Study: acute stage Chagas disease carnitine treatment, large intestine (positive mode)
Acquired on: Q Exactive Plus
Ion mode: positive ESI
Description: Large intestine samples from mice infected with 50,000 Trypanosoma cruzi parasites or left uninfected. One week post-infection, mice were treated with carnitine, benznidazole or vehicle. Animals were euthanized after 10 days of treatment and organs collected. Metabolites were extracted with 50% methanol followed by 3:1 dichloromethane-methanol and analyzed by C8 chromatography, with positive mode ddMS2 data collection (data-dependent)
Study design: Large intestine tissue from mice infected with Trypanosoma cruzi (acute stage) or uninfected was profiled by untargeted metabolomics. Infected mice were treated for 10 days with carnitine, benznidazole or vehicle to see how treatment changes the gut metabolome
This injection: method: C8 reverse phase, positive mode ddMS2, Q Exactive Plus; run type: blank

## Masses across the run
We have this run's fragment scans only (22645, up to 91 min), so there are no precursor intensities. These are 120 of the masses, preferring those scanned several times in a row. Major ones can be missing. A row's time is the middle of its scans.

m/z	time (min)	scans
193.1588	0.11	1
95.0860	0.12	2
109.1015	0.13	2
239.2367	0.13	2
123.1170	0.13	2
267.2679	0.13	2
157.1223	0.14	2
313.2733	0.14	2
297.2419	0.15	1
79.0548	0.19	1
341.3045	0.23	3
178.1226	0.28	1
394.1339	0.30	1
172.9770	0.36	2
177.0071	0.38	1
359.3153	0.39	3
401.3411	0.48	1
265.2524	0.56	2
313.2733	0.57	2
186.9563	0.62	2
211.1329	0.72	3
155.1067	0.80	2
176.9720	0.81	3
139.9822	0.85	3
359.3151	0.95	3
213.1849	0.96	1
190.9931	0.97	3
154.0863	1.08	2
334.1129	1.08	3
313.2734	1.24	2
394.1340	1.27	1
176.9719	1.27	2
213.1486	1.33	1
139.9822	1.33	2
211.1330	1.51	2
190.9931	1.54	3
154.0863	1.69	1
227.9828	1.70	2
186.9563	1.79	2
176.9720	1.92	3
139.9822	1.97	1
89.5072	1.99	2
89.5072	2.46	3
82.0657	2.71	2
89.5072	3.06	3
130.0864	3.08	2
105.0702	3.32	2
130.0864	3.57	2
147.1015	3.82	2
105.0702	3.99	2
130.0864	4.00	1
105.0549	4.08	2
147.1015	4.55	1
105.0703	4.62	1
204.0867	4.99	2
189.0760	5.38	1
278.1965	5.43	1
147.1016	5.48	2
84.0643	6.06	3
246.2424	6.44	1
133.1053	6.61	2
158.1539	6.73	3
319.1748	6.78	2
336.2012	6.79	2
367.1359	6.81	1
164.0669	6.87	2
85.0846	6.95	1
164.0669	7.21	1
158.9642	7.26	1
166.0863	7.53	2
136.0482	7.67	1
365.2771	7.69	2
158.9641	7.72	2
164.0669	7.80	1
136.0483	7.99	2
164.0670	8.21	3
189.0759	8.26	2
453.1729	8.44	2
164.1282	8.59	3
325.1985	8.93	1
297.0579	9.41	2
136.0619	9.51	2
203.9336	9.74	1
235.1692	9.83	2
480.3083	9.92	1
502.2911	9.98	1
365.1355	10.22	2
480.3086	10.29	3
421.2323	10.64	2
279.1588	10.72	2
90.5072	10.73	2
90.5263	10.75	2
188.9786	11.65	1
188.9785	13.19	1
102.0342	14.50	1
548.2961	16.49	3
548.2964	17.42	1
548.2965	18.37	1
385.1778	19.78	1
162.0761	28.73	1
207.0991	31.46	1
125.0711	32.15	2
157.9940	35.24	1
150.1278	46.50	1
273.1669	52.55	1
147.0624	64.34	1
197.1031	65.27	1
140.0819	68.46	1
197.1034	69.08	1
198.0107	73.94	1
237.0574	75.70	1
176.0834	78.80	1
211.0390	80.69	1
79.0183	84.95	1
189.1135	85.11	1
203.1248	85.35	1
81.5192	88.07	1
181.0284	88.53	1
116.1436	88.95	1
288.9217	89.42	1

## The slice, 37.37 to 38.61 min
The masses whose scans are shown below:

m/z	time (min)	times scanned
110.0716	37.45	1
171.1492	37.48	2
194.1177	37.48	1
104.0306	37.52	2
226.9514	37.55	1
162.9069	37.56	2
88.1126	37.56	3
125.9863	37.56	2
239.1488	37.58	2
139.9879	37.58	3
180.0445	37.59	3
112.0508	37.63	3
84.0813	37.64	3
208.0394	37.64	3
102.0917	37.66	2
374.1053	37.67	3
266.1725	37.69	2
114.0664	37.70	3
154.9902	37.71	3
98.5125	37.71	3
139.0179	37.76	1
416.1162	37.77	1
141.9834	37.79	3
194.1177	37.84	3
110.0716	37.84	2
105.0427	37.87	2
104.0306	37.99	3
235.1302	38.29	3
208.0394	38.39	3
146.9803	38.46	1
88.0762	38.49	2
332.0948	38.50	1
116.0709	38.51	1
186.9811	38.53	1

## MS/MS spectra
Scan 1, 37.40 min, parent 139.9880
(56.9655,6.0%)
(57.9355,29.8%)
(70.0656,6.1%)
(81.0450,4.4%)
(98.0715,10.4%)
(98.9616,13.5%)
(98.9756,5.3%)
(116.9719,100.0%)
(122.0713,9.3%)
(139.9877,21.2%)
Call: Formula: undetermined. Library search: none.

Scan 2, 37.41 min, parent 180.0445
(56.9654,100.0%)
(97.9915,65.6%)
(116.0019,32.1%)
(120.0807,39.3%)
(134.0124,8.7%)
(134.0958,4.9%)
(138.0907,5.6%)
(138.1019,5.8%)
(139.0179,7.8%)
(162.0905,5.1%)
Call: Likely calcium adduct ion: CaC6H10N3O+. Confidence 0.77.

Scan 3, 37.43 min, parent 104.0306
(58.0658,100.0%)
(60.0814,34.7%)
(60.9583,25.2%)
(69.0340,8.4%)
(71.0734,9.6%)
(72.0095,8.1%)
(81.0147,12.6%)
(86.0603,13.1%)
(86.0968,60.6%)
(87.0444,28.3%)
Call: Formula: undetermined. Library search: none.

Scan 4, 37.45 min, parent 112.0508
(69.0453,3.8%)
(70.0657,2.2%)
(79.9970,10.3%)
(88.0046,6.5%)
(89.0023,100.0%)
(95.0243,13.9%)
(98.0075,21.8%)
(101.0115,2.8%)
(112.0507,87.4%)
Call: Best ion formula, uncertain: C4H6N3O+. Much of the strong signal is not assigned to this ion.

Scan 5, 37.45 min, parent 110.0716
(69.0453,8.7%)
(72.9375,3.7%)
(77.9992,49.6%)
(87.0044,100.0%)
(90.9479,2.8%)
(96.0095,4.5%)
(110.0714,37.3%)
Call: Best ion formula, uncertain: C5H8N3+. The call may need more than this one scan. Much of the strong signal is not assigned to this ion.

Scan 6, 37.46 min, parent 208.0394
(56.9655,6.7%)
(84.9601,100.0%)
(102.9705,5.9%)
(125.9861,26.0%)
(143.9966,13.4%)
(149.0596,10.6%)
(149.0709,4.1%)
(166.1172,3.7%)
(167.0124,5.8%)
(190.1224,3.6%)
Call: Likely inorganic or metal-containing ion. Confidence 0.80.

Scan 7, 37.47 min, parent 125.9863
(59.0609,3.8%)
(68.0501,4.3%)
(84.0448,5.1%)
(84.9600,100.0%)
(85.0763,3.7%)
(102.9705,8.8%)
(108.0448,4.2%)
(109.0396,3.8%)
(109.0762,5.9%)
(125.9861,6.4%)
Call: Formula: undetermined. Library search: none.

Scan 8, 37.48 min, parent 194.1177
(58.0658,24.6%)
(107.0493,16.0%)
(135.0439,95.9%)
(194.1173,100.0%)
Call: [M]+ of C11H16NO2; best candidate, uncertain: (4-carboxyphenyl)methyl-trimethylazanium, C[N+](C)(C)Cc1ccc(C(=O)O)cc1. Confidence 0.58.
Ranked candidates for C11H16NO2 [M]+:
(4-carboxyphenyl)methyl-trimethylazanium, C[N+](C)(C)Cc1ccc(C(=O)O)cc1: 0.58
(3-carboxyphenyl)methyl-trimethylazanium, C[N+](C)(C)Cc1cccc(C(=O)O)c1: 0.06
other: 0.36
Peak formulas, by exact mass:
58.0658 C3H8N+ (C8H8O2 lost)
107.0493 C7H7O+ (C4H9NO lost)
135.0439 C8H7O2+ (C3H9N lost)
194.1173 C11H16NO2+ (precursor)

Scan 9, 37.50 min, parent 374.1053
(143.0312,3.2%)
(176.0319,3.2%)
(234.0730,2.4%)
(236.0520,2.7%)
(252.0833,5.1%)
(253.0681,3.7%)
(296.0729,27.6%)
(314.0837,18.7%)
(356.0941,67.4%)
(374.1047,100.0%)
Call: Ion C13H21NNaO10+, likely [M+Na]+ of C13H21NO10; structure open.

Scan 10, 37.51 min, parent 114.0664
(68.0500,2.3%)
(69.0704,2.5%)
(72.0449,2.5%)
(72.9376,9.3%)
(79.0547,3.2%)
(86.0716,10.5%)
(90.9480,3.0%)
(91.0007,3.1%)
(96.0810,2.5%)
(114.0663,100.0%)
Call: The ion is C4H8N3O+. This scan alone may not settle the call.

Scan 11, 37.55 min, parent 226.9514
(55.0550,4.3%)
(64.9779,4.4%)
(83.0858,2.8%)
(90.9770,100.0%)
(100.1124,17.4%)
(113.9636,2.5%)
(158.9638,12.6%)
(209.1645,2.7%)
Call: Likely salt cluster ion. Confidence 0.97.

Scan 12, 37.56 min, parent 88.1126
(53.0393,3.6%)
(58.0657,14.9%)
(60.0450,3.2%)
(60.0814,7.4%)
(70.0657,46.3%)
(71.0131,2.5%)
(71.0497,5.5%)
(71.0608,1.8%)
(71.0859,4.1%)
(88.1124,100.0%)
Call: Ion C5H14N+, likely [M+H]+ of C5H13N; structure open.

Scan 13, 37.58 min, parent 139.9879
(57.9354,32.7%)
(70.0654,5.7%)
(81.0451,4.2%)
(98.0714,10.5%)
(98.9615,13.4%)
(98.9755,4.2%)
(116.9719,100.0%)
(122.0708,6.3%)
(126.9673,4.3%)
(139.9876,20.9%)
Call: Formula: undetermined. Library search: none.

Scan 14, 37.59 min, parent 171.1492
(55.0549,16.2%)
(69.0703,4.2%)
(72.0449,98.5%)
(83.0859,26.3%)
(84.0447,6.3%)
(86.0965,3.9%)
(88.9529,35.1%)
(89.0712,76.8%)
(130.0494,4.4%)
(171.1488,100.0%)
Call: [M+H]+ of C9H18N2O; best candidate, uncertain: 3-Cyclohexyl-1,1-dimethylurea, CN(C)C(=O)NC1CCCCC1. Confidence 0.56.
Ranked candidates for C9H18N2O [M+H]+:
3-Cyclohexyl-1,1-dimethylurea, CN(C)C(=O)NC1CCCCC1: 0.56
other: 0.44
Peak formulas, by exact mass:
55.0549 C4H7+ (C5H12N2O lost)
69.0703 C5H9+ (C4H10N2O lost)
72.0449 C3H6NO+ (C6H13N lost)
83.0859 C6H11+ (C3H8N2O lost)
84.0447 C4H6NO+ (C5H13N lost)
89.0712 C3H9N2O+ (C6H10 lost)
171.1488 C9H19N2O+ (precursor)

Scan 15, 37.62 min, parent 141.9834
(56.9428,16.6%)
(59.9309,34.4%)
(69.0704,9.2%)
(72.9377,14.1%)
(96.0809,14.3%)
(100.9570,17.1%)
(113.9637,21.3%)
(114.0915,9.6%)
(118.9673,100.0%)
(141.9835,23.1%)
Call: Formula: undetermined. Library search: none.

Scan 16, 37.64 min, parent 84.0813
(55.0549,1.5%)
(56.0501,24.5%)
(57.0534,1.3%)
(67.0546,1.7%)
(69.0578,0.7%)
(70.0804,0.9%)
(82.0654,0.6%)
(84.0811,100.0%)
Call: Neutral losses: C2H4 to 56.0501. Fragments with one fitting formula: 67.0546 C5H7+. Formula: undetermined. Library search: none.

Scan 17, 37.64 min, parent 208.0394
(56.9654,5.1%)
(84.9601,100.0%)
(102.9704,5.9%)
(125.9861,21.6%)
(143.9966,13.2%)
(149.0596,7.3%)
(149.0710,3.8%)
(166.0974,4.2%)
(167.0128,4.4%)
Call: Likely inorganic or metal-containing ion. Confidence 0.80.

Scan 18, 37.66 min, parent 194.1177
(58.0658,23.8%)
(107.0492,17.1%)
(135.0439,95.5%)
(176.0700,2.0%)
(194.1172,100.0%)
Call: [M]+ of C11H16NO2; best candidate, uncertain: (4-carboxyphenyl)methyl-trimethylazanium, C[N+](C)(C)Cc1ccc(C(=O)O)cc1. Confidence 0.58.
Ranked candidates for C11H16NO2 [M]+:
(4-carboxyphenyl)methyl-trimethylazanium, C[N+](C)(C)Cc1ccc(C(=O)O)cc1: 0.58
(3-carboxyphenyl)methyl-trimethylazanium, C[N+](C)(C)Cc1cccc(C(=O)O)c1: 0.06
other: 0.36
Peak formulas, by exact mass:
58.0658 C3H8N+ (C8H8O2 lost)
107.0492 C7H7O+ (C4H9NO lost)
135.0439 C8H7O2+ (C3H9N lost)
194.1172 C11H16NO2+ (precursor)

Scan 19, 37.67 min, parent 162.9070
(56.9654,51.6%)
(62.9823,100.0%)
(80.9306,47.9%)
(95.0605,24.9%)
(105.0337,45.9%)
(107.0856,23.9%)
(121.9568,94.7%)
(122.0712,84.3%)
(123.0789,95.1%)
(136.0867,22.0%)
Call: Formula: undetermined. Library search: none.

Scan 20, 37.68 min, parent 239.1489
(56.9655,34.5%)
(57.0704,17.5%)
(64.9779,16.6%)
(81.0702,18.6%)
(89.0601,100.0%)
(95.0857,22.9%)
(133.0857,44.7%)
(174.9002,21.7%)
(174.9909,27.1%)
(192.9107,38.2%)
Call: [M+H]+ of C10H22O6; best candidate, uncertain: pentaethylene glycol, OCCOCCOCCOCCOCCO. Confidence 0.63.
Ranked candidates for C10H22O6 [M+H]+:
pentaethylene glycol, OCCOCCOCCOCCOCCO: 0.63
other: 0.37
Peak formulas, by exact mass:
57.0704 C4H9+ (C6H14O6 lost)
81.0702 C6H9+
89.0601 C4H9O2+ (C6H14O4 lost)
95.0857 C7H11+
133.0857 C6H13O3+ (C4H10O3 lost)

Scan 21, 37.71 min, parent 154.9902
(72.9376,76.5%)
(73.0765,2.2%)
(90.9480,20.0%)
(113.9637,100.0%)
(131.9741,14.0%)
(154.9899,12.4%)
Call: Likely inorganic or metal-containing ion. Confidence 0.80.

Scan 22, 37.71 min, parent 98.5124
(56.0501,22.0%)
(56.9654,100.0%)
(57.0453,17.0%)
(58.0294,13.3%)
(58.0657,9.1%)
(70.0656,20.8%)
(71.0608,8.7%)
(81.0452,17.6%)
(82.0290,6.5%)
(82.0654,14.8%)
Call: Formula: undetermined. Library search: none.

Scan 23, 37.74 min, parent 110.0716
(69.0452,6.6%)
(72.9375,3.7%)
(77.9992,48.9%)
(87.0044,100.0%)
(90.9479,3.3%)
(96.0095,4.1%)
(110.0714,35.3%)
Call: Ion C5H8N3+, likely [M+H]+ of C5H7N3; structure open. Much of the strong signal is not assigned to this ion.

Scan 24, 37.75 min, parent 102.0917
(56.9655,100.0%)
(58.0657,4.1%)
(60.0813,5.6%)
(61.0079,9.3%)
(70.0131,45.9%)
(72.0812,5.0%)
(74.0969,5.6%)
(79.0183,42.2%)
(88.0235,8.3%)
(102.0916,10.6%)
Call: Fragments with one fitting formula: 74.0969 C4H12N+, 72.0812 C4H10N+. Formula: undetermined. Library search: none.

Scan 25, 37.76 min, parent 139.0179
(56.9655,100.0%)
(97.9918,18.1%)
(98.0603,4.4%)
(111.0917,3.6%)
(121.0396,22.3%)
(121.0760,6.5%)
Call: Likely calcium adduct ion: CaC4H7N2O+. This scan alone may not settle the call. Confidence 0.90.

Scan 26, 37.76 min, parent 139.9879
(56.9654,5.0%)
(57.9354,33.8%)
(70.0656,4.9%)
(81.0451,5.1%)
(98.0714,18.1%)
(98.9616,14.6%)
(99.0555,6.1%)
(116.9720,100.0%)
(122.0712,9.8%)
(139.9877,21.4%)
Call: Formula: undetermined. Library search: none.

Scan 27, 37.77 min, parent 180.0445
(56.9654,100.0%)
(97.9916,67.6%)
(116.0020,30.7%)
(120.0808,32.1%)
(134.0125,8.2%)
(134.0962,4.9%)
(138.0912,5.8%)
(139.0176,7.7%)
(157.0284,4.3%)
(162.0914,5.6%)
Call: Likely calcium adduct ion: CaC6H10N3O+. Confidence 0.77.

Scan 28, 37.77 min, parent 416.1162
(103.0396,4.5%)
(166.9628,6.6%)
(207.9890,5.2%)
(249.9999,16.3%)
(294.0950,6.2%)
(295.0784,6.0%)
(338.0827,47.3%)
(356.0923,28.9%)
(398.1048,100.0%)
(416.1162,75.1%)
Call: Ion C15H23NNaO11+, likely [M+Na]+ of C15H23NO11; structure open. Confidence 0.75.
Ranked candidates for C15H23NO11 [M+Na]+:
CC(=O)NC1C(O)CC(O)(C(=O)O)OC1C(OC(C)=O)C(O)COC(C)=O: 0.13
CC(=O)NC1C(O)CC(O)(C(=O)O)OC1C(O)C(COC(C)=O)OC(C)=O: 0.08
CC(=O)NC(C(O)CC(=O)C(=O)O)C(O)C(OC(C)=O)C(O)COC(C)=O: 0.04
CC(=O)NC1C(OC(C)=O)CC(O)(C(=O)O)OC1C(O)C(O)COC(C)=O (in silico): 0.03
other: 0.72
Peak formulas, by exact mass:
103.0396 C4H7O3+
294.0950 C12H17NNaO6+ (C3H6O5 lost)
295.0784 C12H16NaO7+ (C3H7NO4 lost)
398.1048 C15H21NNaO10+ (H2O lost)
416.1162 C15H23NNaO11+ (precursor)

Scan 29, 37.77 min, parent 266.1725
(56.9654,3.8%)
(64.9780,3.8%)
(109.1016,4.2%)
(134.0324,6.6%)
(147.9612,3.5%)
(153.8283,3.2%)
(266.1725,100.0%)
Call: The ion is C13H25NNaO3+. Another ion of the same compound would help confirm this.

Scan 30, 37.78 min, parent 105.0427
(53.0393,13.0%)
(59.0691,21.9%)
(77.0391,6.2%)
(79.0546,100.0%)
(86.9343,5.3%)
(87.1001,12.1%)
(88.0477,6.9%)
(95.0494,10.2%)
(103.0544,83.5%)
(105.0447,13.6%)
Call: Formula: undetermined. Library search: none.

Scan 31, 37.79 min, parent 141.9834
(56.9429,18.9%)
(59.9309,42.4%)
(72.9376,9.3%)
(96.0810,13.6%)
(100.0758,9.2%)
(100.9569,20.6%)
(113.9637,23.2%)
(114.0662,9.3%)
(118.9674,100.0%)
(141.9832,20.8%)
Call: Formula: undetermined. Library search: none.

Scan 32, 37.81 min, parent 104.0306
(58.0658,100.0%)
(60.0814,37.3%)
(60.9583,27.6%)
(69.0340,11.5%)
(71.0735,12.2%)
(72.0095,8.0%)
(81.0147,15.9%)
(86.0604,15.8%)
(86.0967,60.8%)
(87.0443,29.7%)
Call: Formula: undetermined. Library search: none.

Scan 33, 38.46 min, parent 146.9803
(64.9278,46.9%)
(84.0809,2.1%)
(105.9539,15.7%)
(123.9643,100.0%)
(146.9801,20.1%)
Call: Likely inorganic or metal-containing ion. Confidence 0.80.

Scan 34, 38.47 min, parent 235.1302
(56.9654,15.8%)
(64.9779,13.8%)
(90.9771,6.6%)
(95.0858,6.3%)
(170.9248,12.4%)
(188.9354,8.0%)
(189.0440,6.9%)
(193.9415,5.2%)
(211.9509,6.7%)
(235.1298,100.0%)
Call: Best ion formula, uncertain: C12H20NaO3+. The call may need more than this one scan.

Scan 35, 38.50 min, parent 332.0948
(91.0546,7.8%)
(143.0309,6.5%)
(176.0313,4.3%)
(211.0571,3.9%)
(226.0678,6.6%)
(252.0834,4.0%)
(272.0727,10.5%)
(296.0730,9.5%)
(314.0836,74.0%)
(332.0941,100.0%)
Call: The ion is C11H19NNaO9+.

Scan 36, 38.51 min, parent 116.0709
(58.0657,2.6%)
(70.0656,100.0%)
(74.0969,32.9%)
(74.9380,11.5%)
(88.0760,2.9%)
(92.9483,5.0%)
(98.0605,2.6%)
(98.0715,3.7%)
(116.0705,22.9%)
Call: [M+H]+ of C5H9NO2; probably Proline, O=C(O)C1CCCN1 or a near isomer. Confidence 0.81. Class: Carboxylic acids and derivatives.
Ranked candidates for C5H9NO2 [M+H]+:
Proline, O=C(O)C1CCCN1: 0.40
2-(prop-1-enylamino)acetic acid, CC=CNCC(=O)O: 0.03
other: 0.57
Peak formulas, by exact mass:
70.0656 C4H8N+ (CH2O2 lost)
116.0705 C5H10NO2+ (precursor)

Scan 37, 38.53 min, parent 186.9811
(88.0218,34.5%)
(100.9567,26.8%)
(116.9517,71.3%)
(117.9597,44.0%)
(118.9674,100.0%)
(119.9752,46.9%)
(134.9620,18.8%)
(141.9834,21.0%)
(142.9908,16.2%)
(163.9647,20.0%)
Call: Likely inorganic or metal-containing ion. Confidence 0.80.

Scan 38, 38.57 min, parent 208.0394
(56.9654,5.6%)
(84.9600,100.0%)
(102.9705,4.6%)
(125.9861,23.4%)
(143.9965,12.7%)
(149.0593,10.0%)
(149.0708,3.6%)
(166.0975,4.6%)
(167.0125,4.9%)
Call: Likely inorganic or metal-containing ion. Confidence 0.80.

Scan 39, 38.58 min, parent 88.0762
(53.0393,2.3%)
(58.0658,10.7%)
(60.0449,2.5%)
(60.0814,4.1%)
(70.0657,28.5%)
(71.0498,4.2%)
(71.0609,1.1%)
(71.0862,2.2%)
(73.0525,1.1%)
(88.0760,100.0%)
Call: Ion C4H10NO+, likely [M+H]+ of C4H9NO; structure open. Confidence 0.82.
Ranked candidates for C4H9NO [M+H]+:
2-methylazetidin-2-ol, CC1(O)CCN1: 0.07
3-aminobut-3-en-2-ol, C=C(N)C(C)O: 0.05
1-imino-2-methylpropan-2-ol, CC(C)(O)C=N: 0.03
other: 0.85
Peak formulas, by exact mass:
53.0393 C4H5+ (H2O + NH3 lost)
58.0658 C3H8N+ (CH2O lost)
60.0449 C2H6NO+ (C2H4 lost)
60.0814 C3H10N+ (CO lost)
70.0657 C4H8N+ (H2O lost)
71.0498 C4H7O+ (NH3 lost)
88.0760 C4H10NO+ (precursor)

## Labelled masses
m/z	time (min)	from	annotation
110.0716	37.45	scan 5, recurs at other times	tentatively C5H8N3+ (the spectrum may be mixed) (perhaps background, or a peak's tail)
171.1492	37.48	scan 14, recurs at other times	tentatively 3-Cyclohexyl-1,1-dimethylurea, C9H18N2O [M+H]+ (perhaps background, or a peak's tail)
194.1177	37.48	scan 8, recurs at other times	tentatively (4-carboxyphenyl)methyl-trimethylazanium, C11H16NO2 [M]+, usually a lab contaminant (perhaps background, or a peak's tail)
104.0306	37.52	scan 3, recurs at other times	not assigned (perhaps background, or a peak's tail)
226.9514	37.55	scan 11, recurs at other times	probably a salt cluster ion (perhaps background, or a peak's tail)
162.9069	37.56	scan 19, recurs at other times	not assigned (perhaps background, or a peak's tail)
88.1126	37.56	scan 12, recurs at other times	probably C5H13N [M+H]+ (perhaps background, or a peak's tail)
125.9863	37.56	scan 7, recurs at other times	not assigned (perhaps background, or a peak's tail)
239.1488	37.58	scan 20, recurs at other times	tentatively pentaethylene glycol, C10H22O6 [M+H]+, usually a lab contaminant (perhaps background, or a peak's tail)
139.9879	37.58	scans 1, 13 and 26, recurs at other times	not assigned (perhaps background, or a peak's tail)
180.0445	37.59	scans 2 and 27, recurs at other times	probably a calcium adduct ion (perhaps background, or a peak's tail)
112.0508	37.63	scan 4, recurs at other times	tentatively C4H6N3O+ (the spectrum may be mixed) (perhaps background, or a peak's tail)
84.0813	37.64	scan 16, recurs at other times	not assigned (perhaps background, or a peak's tail)
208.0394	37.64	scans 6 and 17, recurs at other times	probably an inorganic or metal-containing ion (perhaps background, or a peak's tail)
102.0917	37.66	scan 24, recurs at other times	not assigned (perhaps background, or a peak's tail)
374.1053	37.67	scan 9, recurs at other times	probably C13H21NO10 [M+Na]+ (perhaps background, or a peak's tail)
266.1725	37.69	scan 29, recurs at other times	probably C13H25NNaO3+ (perhaps background, or a peak's tail)
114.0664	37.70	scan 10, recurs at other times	probably C4H8N3O+ (perhaps background, or a peak's tail)
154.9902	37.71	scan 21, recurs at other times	probably an inorganic or metal-containing ion (perhaps background, or a peak's tail)
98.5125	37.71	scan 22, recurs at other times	not assigned (perhaps background, or a peak's tail)
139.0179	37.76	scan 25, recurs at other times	probably a calcium adduct ion (perhaps background, or a peak's tail)
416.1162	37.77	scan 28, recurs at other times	probably C15H23NO11 [M+Na]+ (perhaps background, or a peak's tail)
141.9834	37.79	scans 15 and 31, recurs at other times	not assigned (perhaps background, or a peak's tail)
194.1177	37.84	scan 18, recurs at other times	tentatively (4-carboxyphenyl)methyl-trimethylazanium, C11H16NO2 [M]+, usually a lab contaminant (perhaps background, or a peak's tail)
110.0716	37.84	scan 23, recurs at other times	probably C5H7N3 [M+H]+ (the spectrum may be mixed) (perhaps background, or a peak's tail)
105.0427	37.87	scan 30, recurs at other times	not assigned (perhaps background, or a peak's tail)
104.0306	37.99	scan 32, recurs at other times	not assigned (perhaps background, or a peak's tail)
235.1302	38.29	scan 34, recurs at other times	tentatively C12H20NaO3+ (perhaps background, or a peak's tail)
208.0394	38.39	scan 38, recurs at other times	probably an inorganic or metal-containing ion (perhaps background, or a peak's tail)
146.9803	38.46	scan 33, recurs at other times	probably an inorganic or metal-containing ion (perhaps background, or a peak's tail)
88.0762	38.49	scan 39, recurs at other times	probably C4H9NO [M+H]+ (perhaps background, or a peak's tail)
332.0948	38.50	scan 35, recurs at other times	probably C11H19NNaO9+ (perhaps background, or a peak's tail)
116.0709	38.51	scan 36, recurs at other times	likely Proline or an isomer, C5H9NO2 [M+H]+ (perhaps background, or a peak's tail)
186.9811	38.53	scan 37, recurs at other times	probably an inorganic or metal-containing ion (perhaps background, or a peak's tail)